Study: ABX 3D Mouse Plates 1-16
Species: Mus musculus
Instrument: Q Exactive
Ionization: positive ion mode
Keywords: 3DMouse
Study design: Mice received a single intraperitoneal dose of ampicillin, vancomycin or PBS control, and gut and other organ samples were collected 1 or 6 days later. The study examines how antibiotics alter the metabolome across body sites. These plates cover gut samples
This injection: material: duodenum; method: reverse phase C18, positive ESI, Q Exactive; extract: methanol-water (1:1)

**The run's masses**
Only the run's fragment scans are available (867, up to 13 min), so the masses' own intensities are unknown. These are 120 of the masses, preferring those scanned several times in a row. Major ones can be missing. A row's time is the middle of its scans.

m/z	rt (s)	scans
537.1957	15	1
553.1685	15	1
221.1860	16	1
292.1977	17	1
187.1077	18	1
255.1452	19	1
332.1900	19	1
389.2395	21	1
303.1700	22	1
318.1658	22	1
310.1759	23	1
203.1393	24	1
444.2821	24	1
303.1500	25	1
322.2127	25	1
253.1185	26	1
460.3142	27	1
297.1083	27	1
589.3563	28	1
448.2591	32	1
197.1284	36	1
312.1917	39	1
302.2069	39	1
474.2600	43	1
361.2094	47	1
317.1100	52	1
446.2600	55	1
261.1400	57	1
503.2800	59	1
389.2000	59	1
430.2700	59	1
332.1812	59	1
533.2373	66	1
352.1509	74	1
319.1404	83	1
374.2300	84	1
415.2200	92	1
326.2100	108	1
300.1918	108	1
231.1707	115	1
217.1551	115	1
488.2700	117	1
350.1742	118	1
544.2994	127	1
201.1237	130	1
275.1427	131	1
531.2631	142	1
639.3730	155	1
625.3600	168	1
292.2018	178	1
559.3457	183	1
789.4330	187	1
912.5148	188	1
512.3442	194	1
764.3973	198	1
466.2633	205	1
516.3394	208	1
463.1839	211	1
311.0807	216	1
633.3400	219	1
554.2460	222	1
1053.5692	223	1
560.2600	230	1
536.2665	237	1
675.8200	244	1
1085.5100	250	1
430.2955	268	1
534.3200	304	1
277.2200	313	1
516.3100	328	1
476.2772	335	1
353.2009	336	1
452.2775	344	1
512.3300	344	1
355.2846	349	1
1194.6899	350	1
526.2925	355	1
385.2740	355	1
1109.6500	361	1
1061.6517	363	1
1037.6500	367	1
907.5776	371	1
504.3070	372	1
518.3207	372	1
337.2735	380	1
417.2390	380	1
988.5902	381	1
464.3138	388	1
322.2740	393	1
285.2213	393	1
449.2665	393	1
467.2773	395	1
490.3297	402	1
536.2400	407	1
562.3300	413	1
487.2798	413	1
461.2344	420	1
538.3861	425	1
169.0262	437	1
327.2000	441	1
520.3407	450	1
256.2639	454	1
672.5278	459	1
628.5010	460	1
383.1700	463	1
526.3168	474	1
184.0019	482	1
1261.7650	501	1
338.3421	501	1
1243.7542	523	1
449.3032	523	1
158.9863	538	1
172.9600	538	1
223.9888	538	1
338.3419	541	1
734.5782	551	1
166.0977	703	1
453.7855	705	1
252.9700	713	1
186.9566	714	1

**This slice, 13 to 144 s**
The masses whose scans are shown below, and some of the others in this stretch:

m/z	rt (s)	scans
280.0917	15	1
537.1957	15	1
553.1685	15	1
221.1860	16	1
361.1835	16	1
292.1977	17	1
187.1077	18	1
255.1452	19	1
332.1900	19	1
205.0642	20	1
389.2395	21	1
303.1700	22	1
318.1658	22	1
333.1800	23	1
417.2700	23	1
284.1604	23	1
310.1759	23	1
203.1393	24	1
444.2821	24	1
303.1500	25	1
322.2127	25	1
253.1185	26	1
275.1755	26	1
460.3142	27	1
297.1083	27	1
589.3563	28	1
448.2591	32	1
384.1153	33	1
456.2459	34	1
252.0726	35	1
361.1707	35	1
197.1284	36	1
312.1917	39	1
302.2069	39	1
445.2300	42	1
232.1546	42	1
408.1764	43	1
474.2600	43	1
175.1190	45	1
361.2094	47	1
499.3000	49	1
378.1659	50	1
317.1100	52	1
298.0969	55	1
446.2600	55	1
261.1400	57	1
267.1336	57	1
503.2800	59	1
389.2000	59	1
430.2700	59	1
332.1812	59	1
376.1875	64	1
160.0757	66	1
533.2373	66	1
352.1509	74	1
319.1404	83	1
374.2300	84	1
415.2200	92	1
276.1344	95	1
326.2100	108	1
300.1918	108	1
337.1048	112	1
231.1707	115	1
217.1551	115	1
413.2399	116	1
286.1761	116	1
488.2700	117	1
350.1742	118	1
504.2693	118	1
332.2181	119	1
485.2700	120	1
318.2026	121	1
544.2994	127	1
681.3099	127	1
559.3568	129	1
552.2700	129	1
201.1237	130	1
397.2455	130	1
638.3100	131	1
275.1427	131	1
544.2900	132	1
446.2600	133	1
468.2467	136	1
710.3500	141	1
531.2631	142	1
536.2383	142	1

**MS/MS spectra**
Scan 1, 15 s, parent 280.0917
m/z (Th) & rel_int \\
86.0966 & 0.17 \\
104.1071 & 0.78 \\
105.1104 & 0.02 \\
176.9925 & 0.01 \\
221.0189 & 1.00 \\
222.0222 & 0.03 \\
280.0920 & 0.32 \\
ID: [M+Na]+ of C8H20NO6P: Glycero-3-phosphocholine, C[N+](C)(C)CCOP(=O)([O-])OCC(O)CO.
Fragment ions:
m/z 86.0966 C5H12N+
m/z 104.1071 C5H14NO+ choline
m/z 221.0189 C5H11NaO6P+ (loss of C3H9N)
m/z 280.0920 precursor
Possible structures for C8H20NO6P [M+Na]+ (probability):
Glycero-3-phosphocholine, C[N+](C)(C)CCOP(=O)([O-])OCC(O)CO: 0.98
not listed: 0.02

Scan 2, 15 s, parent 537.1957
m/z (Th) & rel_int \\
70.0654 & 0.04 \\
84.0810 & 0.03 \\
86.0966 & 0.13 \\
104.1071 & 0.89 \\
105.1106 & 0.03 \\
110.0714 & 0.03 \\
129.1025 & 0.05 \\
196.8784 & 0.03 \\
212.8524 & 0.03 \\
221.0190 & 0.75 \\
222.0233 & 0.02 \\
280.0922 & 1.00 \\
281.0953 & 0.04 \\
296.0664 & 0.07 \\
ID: Elutes with scan 1, and the two masses fit one molecule, C8H20NO6P, as [M+Na]+ there and [2M+Na]+ here. So this ion is probably C16H40N2NaO12P2+.
Fragment ions:
m/z 70.0654 C4H8N+
m/z 86.0966 C5H12N+
m/z 104.1071 C5H14NO+
m/z 280.0922 C8H20NNaO6P+
m/z 296.0664 C6H20NO8P2+

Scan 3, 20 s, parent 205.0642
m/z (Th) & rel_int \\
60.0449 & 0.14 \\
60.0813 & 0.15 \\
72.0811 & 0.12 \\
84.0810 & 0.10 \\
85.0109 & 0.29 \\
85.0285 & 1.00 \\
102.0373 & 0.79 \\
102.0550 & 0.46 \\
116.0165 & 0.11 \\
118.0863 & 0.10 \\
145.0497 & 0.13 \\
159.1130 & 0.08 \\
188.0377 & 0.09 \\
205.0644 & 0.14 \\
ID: The ion is C7H13N2O3S+. Class: Carboxylic acids and derivatives.
Fragment ions:
m/z 60.0449 C2H6NO+
m/z 60.0813 C3H10N+
m/z 72.0811 C4H10N+
m/z 84.0810 C5H10N+
m/z 85.0109 C4H5S+
m/z 85.0285 C4H5O2+
m/z 102.0373 C4H8NS+
m/z 102.0550 C4H8NO2+
m/z 116.0165 C4H6NOS+ (loss of C3H7NO2)
m/z 118.0863 C5H12NO2+ (loss of C2HNOS)
m/z 188.0377 C7H10NO3S+ (loss of NH3)
m/z 205.0644 precursor
Possible structures for C7H12N2O3S [M+H]+ (probability):
2-[(2-methyl-1,3-thiazolidine-4-carbonyl)amino]acetic acid, CC1NC(C(=O)NCC(=O)O)CS1: 0.08
C=CSCC(N)C(=O)NCC(=O)O (in silico): 0.04
not listed: 0.88

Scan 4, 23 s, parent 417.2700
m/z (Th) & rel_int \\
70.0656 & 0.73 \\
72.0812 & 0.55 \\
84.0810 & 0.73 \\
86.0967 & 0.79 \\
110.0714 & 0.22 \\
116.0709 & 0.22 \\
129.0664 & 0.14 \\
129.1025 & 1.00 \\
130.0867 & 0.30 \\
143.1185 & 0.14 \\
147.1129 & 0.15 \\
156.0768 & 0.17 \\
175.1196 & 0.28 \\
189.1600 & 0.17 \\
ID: Fragments with one fitting formula: 156.0768 C6H10N3O2+, 147.1129 C6H15N2O2+, 143.1185 C7H15N2O+, 130.0867 C6H12NO2+, 129.0664 C5H9N2O2+, 116.0709 C5H10NO2+, 110.0714 C5H8N3+, 86.0967 C5H12N+, 84.0810 C5H10N+, 72.0812 C4H10N+, 70.0656 C4H8N+. Possible markers: 110.0714 (histidine immonium), 86.0967 (leucine or isoleucine immonium), 84.0810 (lysine or pipecolate immonium). Ranked ion formulas (unconfirmed): C19H37N4O6+, score 0.09. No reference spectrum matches.

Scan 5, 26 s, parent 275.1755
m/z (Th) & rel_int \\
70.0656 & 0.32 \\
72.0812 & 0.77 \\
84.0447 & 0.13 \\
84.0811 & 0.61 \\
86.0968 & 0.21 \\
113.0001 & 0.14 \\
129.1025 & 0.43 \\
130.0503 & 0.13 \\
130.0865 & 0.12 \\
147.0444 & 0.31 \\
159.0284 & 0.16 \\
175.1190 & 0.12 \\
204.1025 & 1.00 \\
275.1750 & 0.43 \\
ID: C16H23N2O2+ fits the precursor's mass; [M+H]+ of C16H22N2O2. Structure not assigned.
Fragment ions:
m/z 70.0656 C4H8N+
m/z 72.0812 C4H10N+
m/z 84.0447 C4H6NO+
m/z 84.0811 C5H10N+
m/z 86.0968 C5H12N+
m/z 130.0865 C6H12NO2+
m/z 147.0444 C9H7O2+
m/z 204.1025 C12H14NO2+ (loss of C4H9N)
m/z 275.1750 precursor

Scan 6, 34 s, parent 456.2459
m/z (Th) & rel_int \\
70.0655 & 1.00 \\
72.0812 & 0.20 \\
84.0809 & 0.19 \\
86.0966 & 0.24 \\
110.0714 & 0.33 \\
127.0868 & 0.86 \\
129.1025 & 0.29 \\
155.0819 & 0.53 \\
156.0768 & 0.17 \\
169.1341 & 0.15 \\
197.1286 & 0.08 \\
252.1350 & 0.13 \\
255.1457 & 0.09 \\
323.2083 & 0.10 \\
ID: Ion C20H34N5O7+, likely [M+H]+ of C20H33N5O7; structure open.
Fragment ions:
m/z 70.0655 C4H8N+
m/z 72.0812 C4H10N+
m/z 84.0809 C5H10N+
m/z 86.0966 C5H12N+
m/z 110.0714 C5H8N3+
m/z 127.0868 C6H11N2O+
m/z 155.0819 C7H11N2O2+
m/z 156.0768 C6H10N3O2+
m/z 169.1341 C9H17N2O+
m/z 197.1286 C10H17N2O2+
m/z 252.1350 C12H18N3O3+
m/z 255.1457 C11H19N4O3+
Possible structures for C20H33N5O7 [M+H]+ (probability):
CC(C)C(NC(=O)C1CCCN1C(=O)C1CCCN1C(=O)CN)C(=O)NC(CO)C(=O)O (in silico): 0.22
not listed: 0.78

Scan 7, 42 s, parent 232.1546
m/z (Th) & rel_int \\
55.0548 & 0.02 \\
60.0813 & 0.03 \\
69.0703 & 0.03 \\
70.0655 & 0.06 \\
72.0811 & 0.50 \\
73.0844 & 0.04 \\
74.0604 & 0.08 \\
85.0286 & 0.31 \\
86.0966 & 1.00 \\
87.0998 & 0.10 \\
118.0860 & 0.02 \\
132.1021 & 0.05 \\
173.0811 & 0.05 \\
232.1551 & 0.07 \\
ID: The ion is C11H22NO4+.
Fragment ions:
m/z 70.0655 C4H8N+
m/z 72.0811 C4H10N+
m/z 74.0604 C3H8NO+
m/z 85.0286 C4H5O2+
m/z 86.0966 C5H12N+
m/z 132.1021 C6H14NO2+
m/z 173.0811 C8H13O4+ (loss of C3H9N)
m/z 232.1551 precursor

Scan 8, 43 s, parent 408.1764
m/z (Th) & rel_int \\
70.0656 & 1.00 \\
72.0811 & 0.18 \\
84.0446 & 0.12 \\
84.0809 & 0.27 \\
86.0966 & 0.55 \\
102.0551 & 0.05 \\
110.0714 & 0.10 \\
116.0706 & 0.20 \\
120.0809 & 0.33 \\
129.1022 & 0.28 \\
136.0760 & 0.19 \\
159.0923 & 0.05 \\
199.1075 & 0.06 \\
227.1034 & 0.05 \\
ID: Ion C19H26N3O7+, likely [M+H]+ of C19H25N3O7; structure open.
Fragment ions:
m/z 70.0656 C4H8N+
m/z 72.0811 C4H10N+
m/z 84.0446 C4H6NO+
m/z 84.0809 C5H10N+
m/z 86.0966 C5H12N+
m/z 102.0551 C4H8NO2+
m/z 110.0714 C5H8N3+
m/z 116.0706 C5H10NO2+
m/z 120.0809 C8H10N+
m/z 136.0760 C8H10NO+
m/z 159.0923 C10H11N2+
m/z 199.1075 C9H15N2O3+
m/z 227.1034 C10H15N2O4+
Possible structures for C19H25N3O7 [M+H]+ (probability):
Glu-Tyr-Pro, NC(CCC(=O)O)C(=O)NC(Cc1ccc(O)cc1)C(=O)N1CCCC1C(=O)O: 0.13
Pro-Glu-Tyr, O=C(O)CCC(NC(=O)C1CCCN1)C(=O)NC(Cc1ccc(O)cc1)C(=O)O: 0.04
not listed: 0.83

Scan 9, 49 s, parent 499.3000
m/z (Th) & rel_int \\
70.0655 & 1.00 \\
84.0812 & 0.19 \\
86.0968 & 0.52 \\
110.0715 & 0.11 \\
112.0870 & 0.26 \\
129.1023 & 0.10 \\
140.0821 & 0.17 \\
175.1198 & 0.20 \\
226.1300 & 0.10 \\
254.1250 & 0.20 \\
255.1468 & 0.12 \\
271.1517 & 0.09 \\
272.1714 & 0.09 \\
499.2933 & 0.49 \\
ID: Fragments with one fitting formula: 140.0821 C6H10N3O+, 112.0870 C5H10N3+, 110.0715 C5H8N3+, 86.0968 C5H12N+, 84.0812 C5H10N+, 70.0655 C4H8N+. Possible markers: 86.0968 (leucine or isoleucine immonium), 84.0812 (lysine or pipecolate immonium), 70.0655 (proline immonium). No confident formula. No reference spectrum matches.

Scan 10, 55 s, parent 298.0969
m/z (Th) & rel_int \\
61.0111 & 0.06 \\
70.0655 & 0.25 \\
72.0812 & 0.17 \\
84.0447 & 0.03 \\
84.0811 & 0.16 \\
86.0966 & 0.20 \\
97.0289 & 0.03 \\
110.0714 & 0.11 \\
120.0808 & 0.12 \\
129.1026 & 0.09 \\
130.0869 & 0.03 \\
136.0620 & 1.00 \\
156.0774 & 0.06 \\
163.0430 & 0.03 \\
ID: Likely 5'-methylthioadenosine, CSCC1OC(n2cnc3c(N)ncnc32)C(O)C1O (C11H15N5O3S, [M+H]+). Class: 5'-deoxyribonucleosides.
Fragment ions:
m/z 61.0111 C2H5S+
m/z 70.0655 C4H8N+
m/z 72.0812 C4H10N+
m/z 84.0811 C5H10N+
m/z 86.0966 C5H12N+
m/z 110.0714 C5H8N3+
m/z 120.0808 C8H10N+
m/z 136.0620 C5H6N5+ protonated adenine
m/z 156.0774 C6H10N3O2+
Possible structures for C11H15N5O3S [M+H]+ (probability):
5'-methylthioadenosine, CSCC1OC(n2cnc3c(N)ncnc32)C(O)C1O: 0.87
not listed: 0.13

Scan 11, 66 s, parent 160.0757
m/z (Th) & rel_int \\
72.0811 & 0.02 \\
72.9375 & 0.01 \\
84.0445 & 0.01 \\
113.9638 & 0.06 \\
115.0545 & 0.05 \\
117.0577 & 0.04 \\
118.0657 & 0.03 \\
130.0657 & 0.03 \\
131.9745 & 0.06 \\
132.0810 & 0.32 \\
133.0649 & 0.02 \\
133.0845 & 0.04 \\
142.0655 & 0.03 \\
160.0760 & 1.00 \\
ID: The ion is C10H10NO+.
Fragment ions:
m/z 115.0545 C9H7+ (loss of CH3NO)
m/z 117.0577 C8H7N+•
m/z 118.0657 C8H8N+ (loss of C2H2O)
m/z 130.0657 C9H8N+ (loss of CH2O)
m/z 132.0810 C9H10N+ (loss of CO)
m/z 133.0649 C9H9O+ (loss of HCN)
m/z 142.0655 C10H8N+ (loss of H2O)
m/z 160.0760 precursor

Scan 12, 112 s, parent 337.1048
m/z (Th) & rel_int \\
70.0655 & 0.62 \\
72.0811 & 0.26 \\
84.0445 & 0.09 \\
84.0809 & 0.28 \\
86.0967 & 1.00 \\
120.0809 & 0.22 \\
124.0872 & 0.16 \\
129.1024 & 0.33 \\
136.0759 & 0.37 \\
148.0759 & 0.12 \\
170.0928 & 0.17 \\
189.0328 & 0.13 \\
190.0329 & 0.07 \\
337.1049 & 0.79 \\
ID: Fragments with one fitting formula: 170.0928 C7H12N3O2+, 136.0759 C8H10NO+, 124.0872 C6H10N3+, 120.0809 C8H10N+, 86.0967 C5H12N+, 84.0809 C5H10N+, 84.0445 C4H6NO+, 72.0811 C4H10N+, 70.0655 C4H8N+. Possible markers: 136.0759 (tyrosine immonium), 120.0809 (phenylalanine immonium), 86.0967 (leucine or isoleucine immonium). Ranked ion formulas (unconfirmed): C16H13N6O3+, score 0.26. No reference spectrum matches.

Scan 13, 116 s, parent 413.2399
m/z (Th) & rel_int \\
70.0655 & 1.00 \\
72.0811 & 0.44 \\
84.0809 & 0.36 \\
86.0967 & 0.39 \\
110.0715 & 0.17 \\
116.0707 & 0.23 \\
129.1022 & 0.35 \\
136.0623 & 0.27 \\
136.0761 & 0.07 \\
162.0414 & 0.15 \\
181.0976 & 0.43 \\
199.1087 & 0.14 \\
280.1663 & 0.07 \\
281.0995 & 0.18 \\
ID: Ion C19H33N4O6+, likely [M+H]+ of C19H32N4O6; structure open.
Fragment ions:
m/z 70.0655 C4H8N+
m/z 72.0811 C4H10N+
m/z 84.0809 C5H10N+
m/z 86.0967 C5H12N+
m/z 110.0715 C5H8N3+
m/z 116.0707 C5H10NO2+
m/z 136.0761 C8H10NO+
m/z 181.0976 C9H13N2O2+
m/z 199.1087 C9H15N2O3+
m/z 280.1663 C14H22N3O3+
Possible structures for C19H32N4O6 [M+H]+ (probability):
CC(C)C(NC(=O)C(NC(=O)C1CCCN1)C(C)O)C(=O)N1CCCC1C(=O)O (in silico): 0.13
not listed: 0.87

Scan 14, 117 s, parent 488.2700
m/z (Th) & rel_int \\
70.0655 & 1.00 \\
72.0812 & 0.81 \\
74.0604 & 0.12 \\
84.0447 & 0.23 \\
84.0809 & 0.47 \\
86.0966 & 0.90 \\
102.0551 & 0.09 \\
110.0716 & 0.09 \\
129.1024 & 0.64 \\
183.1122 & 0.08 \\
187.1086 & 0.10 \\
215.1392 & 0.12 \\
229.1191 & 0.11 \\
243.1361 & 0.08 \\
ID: Best ion formula, uncertain: C21H38N5O8+.
Fragment ions:
m/z 70.0655 C4H8N+
m/z 72.0812 C4H10N+
m/z 74.0604 C3H8NO+
m/z 84.0447 C4H6NO+
m/z 84.0809 C5H10N+
m/z 86.0966 C5H12N+
m/z 102.0551 C4H8NO2+
m/z 110.0716 C5H8N3+
m/z 187.1086 C8H15N2O3+
m/z 215.1392 C10H19N2O3+
m/z 229.1191 C10H17N2O4+

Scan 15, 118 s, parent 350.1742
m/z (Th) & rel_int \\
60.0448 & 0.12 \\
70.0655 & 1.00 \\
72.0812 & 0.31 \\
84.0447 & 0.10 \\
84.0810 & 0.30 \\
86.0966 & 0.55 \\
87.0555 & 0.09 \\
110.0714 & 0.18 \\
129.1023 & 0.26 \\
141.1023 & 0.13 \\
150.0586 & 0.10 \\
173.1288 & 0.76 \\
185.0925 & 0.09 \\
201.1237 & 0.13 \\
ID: Ion C14H28N3O5S+, likely [M+H]+ of C14H27N3O5S; structure open.
Fragment ions:
m/z 60.0448 C2H6NO+
m/z 70.0655 C4H8N+
m/z 72.0812 C4H10N+
m/z 84.0447 C4H6NO+
m/z 84.0810 C5H10N+
m/z 86.0966 C5H12N+
m/z 87.0555 C3H7N2O+
m/z 110.0714 C5H8N3+
m/z 141.1023 C7H13N2O+
m/z 150.0586 C5H12NO2S+
m/z 173.1288 C8H17N2O2+
m/z 185.0925 C8H13N2O3+
m/z 201.1237 C9H17N2O3+

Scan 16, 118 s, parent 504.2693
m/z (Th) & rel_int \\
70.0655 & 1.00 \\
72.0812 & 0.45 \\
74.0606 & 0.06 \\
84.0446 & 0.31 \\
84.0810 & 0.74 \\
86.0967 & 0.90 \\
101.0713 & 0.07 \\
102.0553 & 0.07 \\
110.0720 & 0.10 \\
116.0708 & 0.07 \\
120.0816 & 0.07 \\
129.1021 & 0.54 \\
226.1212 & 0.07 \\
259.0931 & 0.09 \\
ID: Fragments with one fitting formula: 120.0816 C8H10N+, 116.0708 C5H10NO2+, 102.0553 C4H8NO2+, 101.0713 C4H9N2O+, 86.0967 C5H12N+, 84.0810 C5H10N+, 84.0446 C4H6NO+, 74.0606 C3H8NO+, 72.0812 C4H10N+, 70.0655 C4H8N+. Possible markers: 86.0967 (leucine or isoleucine immonium), 84.0810 (lysine or pipecolate immonium), 84.0446 (glutamate or glutamine fragment). No confident formula. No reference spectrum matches.

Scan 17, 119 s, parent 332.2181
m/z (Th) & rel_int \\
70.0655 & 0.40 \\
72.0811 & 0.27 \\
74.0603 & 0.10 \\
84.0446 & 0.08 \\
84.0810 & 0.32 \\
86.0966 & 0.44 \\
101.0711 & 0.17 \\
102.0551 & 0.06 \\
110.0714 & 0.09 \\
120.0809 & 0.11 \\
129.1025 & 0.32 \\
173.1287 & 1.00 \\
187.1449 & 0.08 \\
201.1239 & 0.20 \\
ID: Ion C15H30N3O5+, likely [M+H]+ of C15H29N3O5; structure open.
Fragment ions:
m/z 70.0655 C4H8N+
m/z 72.0811 C4H10N+
m/z 74.0603 C3H8NO+
m/z 84.0446 C4H6NO+
m/z 84.0810 C5H10N+
m/z 86.0966 C5H12N+
m/z 101.0711 C4H9N2O+
m/z 102.0551 C4H8NO2+
m/z 110.0714 C5H8N3+
m/z 120.0809 C8H10N+
m/z 173.1287 C8H17N2O2+
m/z 187.1449 C9H19N2O2+
m/z 201.1239 C9H17N2O3+

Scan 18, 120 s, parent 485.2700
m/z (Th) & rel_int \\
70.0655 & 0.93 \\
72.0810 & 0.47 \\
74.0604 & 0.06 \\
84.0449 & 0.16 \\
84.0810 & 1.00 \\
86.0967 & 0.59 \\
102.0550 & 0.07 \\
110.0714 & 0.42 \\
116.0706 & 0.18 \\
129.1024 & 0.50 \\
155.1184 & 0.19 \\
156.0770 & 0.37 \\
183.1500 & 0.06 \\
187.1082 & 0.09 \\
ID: Fragments with one fitting formula: 156.0770 C6H10N3O2+, 155.1184 C8H15N2O+, 116.0706 C5H10NO2+, 110.0714 C5H8N3+, 102.0550 C4H8NO2+, 86.0967 C5H12N+, 84.0810 C5H10N+, 84.0449 C4H6NO+, 74.0604 C3H8NO+, 72.0810 C4H10N+, 70.0655 C4H8N+. Possible markers: 110.0714 (histidine immonium), 86.0967 (leucine or isoleucine immonium), 84.0810 (lysine or pipecolate immonium). No confident formula. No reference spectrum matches.

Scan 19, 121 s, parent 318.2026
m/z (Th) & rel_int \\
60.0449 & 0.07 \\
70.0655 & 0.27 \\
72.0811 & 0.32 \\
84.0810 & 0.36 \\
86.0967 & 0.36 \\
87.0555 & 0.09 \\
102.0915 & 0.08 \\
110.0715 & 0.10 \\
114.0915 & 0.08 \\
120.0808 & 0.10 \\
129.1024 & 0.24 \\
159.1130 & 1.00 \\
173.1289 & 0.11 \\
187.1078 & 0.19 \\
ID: Ion C14H28N3O5+, likely [M+H]+ of C14H27N3O5; structure open. Class: Carboxylic acids and derivatives.
Fragment ions:
m/z 60.0449 C2H6NO+
m/z 70.0655 C4H8N+
m/z 72.0811 C4H10N+
m/z 84.0810 C5H10N+
m/z 86.0967 C5H12N+
m/z 87.0555 C3H7N2O+
m/z 102.0915 C5H12NO+
m/z 110.0715 C5H8N3+
m/z 114.0915 C6H12NO+
m/z 120.0808 C8H10N+
m/z 159.1130 C7H15N2O2+
m/z 173.1289 C8H17N2O2+
m/z 187.1078 C8H15N2O3+
Possible structures for C14H27N3O5 [M+H]+ (probability):
Ser-Val-Ile, CCC(C)C(NC(=O)C(NC(=O)C(N)CO)C(C)C)C(=O)O: 0.20
Ser-Val-Leu, CC(C)CC(NC(=O)C(NC(=O)C(N)CO)C(C)C)C(=O)O: 0.15
Ser-Leu-Val, CC(C)CC(NC(=O)C(N)CO)C(=O)NC(C(=O)O)C(C)C: 0.07
not listed: 0.58

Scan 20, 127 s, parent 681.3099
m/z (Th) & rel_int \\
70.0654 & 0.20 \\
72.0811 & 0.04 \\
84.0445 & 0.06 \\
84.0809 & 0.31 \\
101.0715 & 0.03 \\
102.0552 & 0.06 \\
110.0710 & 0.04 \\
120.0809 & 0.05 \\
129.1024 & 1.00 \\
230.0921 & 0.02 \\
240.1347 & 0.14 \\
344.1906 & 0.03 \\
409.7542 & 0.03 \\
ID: Best ion formula, uncertain: C30H45N6O12+. This scan alone may not settle the call.
Fragment ions:
m/z 70.0654 C4H8N+
m/z 84.0445 C4H6NO+
m/z 84.0809 C5H10N+
m/z 102.0552 C4H8NO2+
m/z 120.0809 C8H10N+
m/z 240.1347 C11H18N3O3+

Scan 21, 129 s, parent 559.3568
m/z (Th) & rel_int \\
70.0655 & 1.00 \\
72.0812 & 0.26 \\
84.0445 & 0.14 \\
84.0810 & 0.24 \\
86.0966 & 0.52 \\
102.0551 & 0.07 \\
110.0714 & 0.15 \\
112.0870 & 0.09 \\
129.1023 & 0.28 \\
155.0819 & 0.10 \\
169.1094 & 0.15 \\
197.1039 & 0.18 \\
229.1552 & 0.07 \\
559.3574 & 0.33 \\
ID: Fragments with one fitting formula: 155.0819 C7H11N2O2+, 112.0870 C5H10N3+, 110.0714 C5H8N3+, 102.0551 C4H8NO2+, 86.0966 C5H12N+, 84.0810 C5H10N+, 84.0445 C4H6NO+, 72.0812 C4H10N+, 70.0655 C4H8N+. Possible markers: 86.0966 (leucine or isoleucine immonium), 84.0810 (lysine or pipecolate immonium), 70.0655 (proline immonium). No confident formula. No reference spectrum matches.

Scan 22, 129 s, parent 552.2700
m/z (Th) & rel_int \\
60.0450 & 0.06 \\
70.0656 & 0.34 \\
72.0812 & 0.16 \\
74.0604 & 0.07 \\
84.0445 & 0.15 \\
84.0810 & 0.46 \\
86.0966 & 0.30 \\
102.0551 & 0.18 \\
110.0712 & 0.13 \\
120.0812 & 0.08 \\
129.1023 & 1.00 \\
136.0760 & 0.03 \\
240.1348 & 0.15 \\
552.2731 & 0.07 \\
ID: Fragments with one fitting formula: 120.0812 C8H10N+, 110.0712 C5H8N3+, 102.0551 C4H8NO2+, 86.0966 C5H12N+, 84.0810 C5H10N+, 84.0445 C4H6NO+, 74.0604 C3H8NO+, 72.0812 C4H10N+, 70.0656 C4H8N+, 60.0450 C2H6NO+. Possible markers: 86.0966 (leucine or isoleucine immonium), 84.0810 (lysine or pipecolate immonium), 70.0656 (proline immonium). Ranked ion formulas (unconfirmed): C30H38N3O7+, score 0.14. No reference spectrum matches.

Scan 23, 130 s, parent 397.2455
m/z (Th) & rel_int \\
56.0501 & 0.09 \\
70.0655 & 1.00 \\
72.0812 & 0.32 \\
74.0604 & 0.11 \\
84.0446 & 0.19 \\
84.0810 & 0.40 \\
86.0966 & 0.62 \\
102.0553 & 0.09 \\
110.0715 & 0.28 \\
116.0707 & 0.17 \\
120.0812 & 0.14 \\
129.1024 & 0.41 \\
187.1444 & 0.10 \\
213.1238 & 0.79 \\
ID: Ion C19H33N4O5+, likely [M+H]+ of C19H32N4O5; structure open.
Fragment ions:
m/z 56.0501 C3H6N+
m/z 70.0655 C4H8N+
m/z 72.0812 C4H10N+
m/z 74.0604 C3H8NO+
m/z 84.0446 C4H6NO+
m/z 84.0810 C5H10N+
m/z 86.0966 C5H12N+
m/z 102.0553 C4H8NO2+
m/z 110.0715 C5H8N3+
m/z 116.0707 C5H10NO2+
m/z 120.0812 C8H10N+
m/z 187.1444 C9H19N2O2+
m/z 213.1238 C10H17N2O3+

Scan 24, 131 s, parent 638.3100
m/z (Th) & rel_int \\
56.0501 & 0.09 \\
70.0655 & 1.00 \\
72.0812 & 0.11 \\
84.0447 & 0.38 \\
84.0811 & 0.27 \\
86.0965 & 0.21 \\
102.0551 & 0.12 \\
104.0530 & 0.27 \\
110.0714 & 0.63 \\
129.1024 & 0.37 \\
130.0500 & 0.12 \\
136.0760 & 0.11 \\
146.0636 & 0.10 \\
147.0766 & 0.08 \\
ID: Best ion formula, uncertain: C26H45N7NaO10+. This ion alone may not settle the call.
Fragment ions:
m/z 56.0501 C3H6N+
m/z 70.0655 C4H8N+
m/z 72.0812 C4H10N+
m/z 84.0447 C4H6NO+
m/z 84.0811 C5H10N+
m/z 86.0965 C5H12N+
m/z 102.0551 C4H8NO2+
m/z 110.0714 C5H8N3+
m/z 130.0500 C5H8NO3+
m/z 136.0760 C8H10NO+
m/z 147.0766 C5H11N2O3+

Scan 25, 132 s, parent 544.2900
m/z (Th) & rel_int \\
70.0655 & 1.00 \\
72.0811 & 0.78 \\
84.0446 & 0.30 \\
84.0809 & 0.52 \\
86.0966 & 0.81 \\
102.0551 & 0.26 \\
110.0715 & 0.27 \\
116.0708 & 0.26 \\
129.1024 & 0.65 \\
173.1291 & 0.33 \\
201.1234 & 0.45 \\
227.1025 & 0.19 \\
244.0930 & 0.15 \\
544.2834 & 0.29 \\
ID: Fragments with one fitting formula: 173.1291 C8H17N2O2+, 116.0708 C5H10NO2+, 110.0715 C5H8N3+, 102.0551 C4H8NO2+, 86.0966 C5H12N+, 84.0809 C5H10N+, 84.0446 C4H6NO+, 72.0811 C4H10N+, 70.0655 C4H8N+. Possible markers: 110.0715 (histidine immonium), 86.0966 (leucine or isoleucine immonium), 84.0809 (lysine or pipecolate immonium). No confident formula. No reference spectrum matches.

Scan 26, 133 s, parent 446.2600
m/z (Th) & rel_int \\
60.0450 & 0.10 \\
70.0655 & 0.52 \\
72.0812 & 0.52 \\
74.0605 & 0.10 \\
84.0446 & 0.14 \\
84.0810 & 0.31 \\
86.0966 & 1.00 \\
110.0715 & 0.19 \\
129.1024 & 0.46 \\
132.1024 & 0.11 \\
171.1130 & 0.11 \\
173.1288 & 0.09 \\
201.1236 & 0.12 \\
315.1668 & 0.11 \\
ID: Ion C19H36N5O7+, likely [M+H]+ of C19H35N5O7; structure open. This scan alone may not settle the call.
Fragment ions:
m/z 60.0450 C2H6NO+
m/z 70.0655 C4H8N+
m/z 72.0812 C4H10N+
m/z 74.0605 C3H8NO+
m/z 84.0446 C4H6NO+
m/z 84.0810 C5H10N+
m/z 86.0966 C5H12N+
m/z 110.0715 C5H8N3+
m/z 132.1024 C6H14NO2+
m/z 171.1130 C8H15N2O2+
m/z 173.1288 C8H17N2O2+
m/z 201.1236 C9H17N2O3+
m/z 315.1668 C13H23N4O5+

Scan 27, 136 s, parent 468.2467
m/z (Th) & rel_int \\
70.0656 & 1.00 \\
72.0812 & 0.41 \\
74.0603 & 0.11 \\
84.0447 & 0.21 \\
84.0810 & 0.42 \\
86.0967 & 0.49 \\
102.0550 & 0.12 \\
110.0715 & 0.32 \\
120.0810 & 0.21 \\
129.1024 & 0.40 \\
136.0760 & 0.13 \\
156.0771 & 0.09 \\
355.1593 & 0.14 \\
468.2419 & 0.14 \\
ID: Fragments with one fitting formula: 156.0771 C6H10N3O2+, 136.0760 C8H10NO+, 120.0810 C8H10N+, 110.0715 C5H8N3+, 102.0550 C4H8NO2+, 86.0967 C5H12N+, 84.0810 C5H10N+, 84.0447 C4H6NO+, 74.0603 C3H8NO+, 72.0812 C4H10N+, 70.0656 C4H8N+. Possible markers: 120.0810 (phenylalanine immonium), 110.0715 (histidine immonium), 86.0967 (leucine or isoleucine immonium). No confident formula. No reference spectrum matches.

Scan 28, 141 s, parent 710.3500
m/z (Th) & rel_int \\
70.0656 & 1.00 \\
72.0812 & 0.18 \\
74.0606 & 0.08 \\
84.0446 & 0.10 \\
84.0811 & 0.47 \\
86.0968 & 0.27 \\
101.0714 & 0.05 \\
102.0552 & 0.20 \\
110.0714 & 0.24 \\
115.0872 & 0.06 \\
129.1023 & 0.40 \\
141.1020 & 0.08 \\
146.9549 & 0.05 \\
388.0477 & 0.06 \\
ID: Fragments with one fitting formula: 115.0872 C5H11N2O+, 110.0714 C5H8N3+, 102.0552 C4H8NO2+, 101.0714 C4H9N2O+, 86.0968 C5H12N+, 84.0811 C5H10N+, 84.0446 C4H6NO+, 74.0606 C3H8NO+, 72.0812 C4H10N+, 70.0656 C4H8N+. Possible markers: 110.0714 (histidine immonium), 86.0968 (leucine or isoleucine immonium), 84.0811 (lysine or pipecolate immonium). No confident formula. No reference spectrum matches.

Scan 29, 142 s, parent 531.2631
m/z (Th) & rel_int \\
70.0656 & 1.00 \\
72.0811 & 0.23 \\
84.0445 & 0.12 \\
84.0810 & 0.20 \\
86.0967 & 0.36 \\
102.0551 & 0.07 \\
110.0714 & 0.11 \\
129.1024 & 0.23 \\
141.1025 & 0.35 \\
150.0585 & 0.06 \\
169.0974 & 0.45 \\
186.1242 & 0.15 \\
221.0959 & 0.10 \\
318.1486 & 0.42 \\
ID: Best ion formula, uncertain: C22H39N6O7S+.
Fragment ions:
m/z 70.0656 C4H8N+
m/z 72.0811 C4H10N+
m/z 84.0445 C4H6NO+
m/z 84.0810 C5H10N+
m/z 86.0967 C5H12N+
m/z 102.0551 C4H8NO2+
m/z 110.0714 C5H8N3+
m/z 141.1025 C7H13N2O+
m/z 150.0585 C5H12NO2S+
m/z 169.0974 C8H13N2O2+
m/z 186.1242 C8H16N3O2+
Possible structures for C22H38N6O7S [M+H]+ (probability):
CSCCC(NC(=O)C(C)NC(=O)C1CCCN1C(=O)C(NC(=O)C(N)CC(N)=O)C(C)C)C(=O)O (in silico): 0.17
not listed: 0.83

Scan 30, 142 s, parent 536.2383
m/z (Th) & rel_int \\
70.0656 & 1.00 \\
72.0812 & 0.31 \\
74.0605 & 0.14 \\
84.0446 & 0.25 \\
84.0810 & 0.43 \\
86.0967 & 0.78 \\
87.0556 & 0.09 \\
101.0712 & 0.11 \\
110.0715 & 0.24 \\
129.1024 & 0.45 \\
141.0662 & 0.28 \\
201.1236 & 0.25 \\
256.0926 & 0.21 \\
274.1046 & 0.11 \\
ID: Best ion formula, uncertain: C21H38N5O9S+.
Fragment ions:
m/z 70.0656 C4H8N+
m/z 72.0812 C4H10N+
m/z 74.0605 C3H8NO+
m/z 84.0446 C4H6NO+
m/z 84.0810 C5H10N+
m/z 86.0967 C5H12N+
m/z 87.0556 C3H7N2O+
m/z 101.0712 C4H9N2O+
m/z 110.0715 C5H8N3+
m/z 141.0662 C6H9N2O2+
m/z 201.1236 C9H17N2O3+
m/z 256.0926 C10H14N3O5+
m/z 274.1046 C10H16N3O6+

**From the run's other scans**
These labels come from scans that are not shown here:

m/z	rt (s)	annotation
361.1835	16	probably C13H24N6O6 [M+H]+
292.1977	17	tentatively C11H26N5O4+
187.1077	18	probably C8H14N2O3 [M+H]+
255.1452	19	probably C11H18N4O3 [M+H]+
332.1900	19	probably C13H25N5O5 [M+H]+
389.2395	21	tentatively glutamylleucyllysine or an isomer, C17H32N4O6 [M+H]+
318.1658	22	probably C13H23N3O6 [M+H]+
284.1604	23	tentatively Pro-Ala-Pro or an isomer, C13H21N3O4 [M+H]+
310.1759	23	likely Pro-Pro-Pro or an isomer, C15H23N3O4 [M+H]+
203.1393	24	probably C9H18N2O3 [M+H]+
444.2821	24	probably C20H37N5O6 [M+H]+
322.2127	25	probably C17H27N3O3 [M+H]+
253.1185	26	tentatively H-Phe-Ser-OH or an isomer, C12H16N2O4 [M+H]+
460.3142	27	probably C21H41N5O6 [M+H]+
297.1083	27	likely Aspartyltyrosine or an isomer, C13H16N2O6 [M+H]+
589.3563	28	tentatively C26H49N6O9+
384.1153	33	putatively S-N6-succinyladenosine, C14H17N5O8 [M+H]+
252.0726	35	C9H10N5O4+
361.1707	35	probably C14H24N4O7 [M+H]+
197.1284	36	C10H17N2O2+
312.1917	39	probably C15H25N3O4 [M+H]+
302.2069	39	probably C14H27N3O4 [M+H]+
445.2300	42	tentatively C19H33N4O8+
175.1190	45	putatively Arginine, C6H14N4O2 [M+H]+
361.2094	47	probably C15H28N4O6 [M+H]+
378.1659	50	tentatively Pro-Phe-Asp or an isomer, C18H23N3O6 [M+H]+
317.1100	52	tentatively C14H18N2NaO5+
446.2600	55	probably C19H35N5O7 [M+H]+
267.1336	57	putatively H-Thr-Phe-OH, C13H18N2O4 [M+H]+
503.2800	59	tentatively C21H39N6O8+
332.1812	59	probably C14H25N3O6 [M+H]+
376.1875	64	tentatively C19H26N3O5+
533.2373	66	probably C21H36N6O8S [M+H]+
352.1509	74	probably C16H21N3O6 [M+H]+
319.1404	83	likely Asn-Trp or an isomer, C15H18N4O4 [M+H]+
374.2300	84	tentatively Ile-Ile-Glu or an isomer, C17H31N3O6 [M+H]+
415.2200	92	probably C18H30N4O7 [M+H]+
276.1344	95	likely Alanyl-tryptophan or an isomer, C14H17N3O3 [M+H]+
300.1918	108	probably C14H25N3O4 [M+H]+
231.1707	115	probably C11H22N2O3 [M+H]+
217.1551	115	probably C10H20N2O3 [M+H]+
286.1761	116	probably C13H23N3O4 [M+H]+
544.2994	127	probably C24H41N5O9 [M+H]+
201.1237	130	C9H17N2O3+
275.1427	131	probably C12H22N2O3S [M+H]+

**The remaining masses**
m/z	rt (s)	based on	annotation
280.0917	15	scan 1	Glycero-3-phosphocholine, C8H20NO6P [M+Na]+
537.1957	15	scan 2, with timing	probably [2M+Na]+ of the molecule that gives 280.0917 (Glycero-3-phosphocholine)
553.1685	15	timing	probably [2M+K]+ of the molecule that gives 280.0917 (Glycero-3-phosphocholine)
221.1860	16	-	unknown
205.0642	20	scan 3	C7H13N2O3S+
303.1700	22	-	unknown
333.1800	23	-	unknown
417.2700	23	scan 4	unknown
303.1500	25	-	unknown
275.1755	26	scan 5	probably C16H22N2O2 [M+H]+
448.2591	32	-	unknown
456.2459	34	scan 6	probably C20H33N5O7 [M+H]+
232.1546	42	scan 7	C11H22NO4+
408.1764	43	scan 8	probably C19H25N3O7 [M+H]+
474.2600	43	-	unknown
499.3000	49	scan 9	unknown
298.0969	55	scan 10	likely 5'-methylthioadenosine, C11H15N5O3S [M+H]+
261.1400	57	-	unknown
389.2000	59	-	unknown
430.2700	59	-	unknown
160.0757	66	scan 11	C10H10NO+
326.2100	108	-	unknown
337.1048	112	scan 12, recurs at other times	unknown (perhaps background, or a peak's tail)
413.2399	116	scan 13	probably C19H32N4O6 [M+H]+
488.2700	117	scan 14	tentatively C21H38N5O8+
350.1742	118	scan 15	probably C14H27N3O5S [M+H]+
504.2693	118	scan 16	unknown
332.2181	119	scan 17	probably C15H29N3O5 [M+H]+
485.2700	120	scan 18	unknown
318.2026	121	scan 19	probably C14H27N3O5 [M+H]+
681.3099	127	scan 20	tentatively C30H45N6O12+
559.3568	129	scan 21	unknown
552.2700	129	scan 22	unknown
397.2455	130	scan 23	probably C19H32N4O5 [M+H]+
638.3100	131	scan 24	tentatively C26H45N7NaO10+
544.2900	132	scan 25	unknown
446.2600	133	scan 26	probably C19H35N5O7 [M+H]+
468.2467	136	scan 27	unknown
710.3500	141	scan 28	unknown
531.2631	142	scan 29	tentatively C22H39N6O7S+
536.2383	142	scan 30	tentatively C21H38N5O9S+

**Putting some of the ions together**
- At 15 s, 3 masses probably come from one molecule, Glycero-3-phosphocholine (C8H20NO6P): 280.0917 [M+Na]+, 537.1957 [2M+Na]+ and 553.1685 [2M+K]+.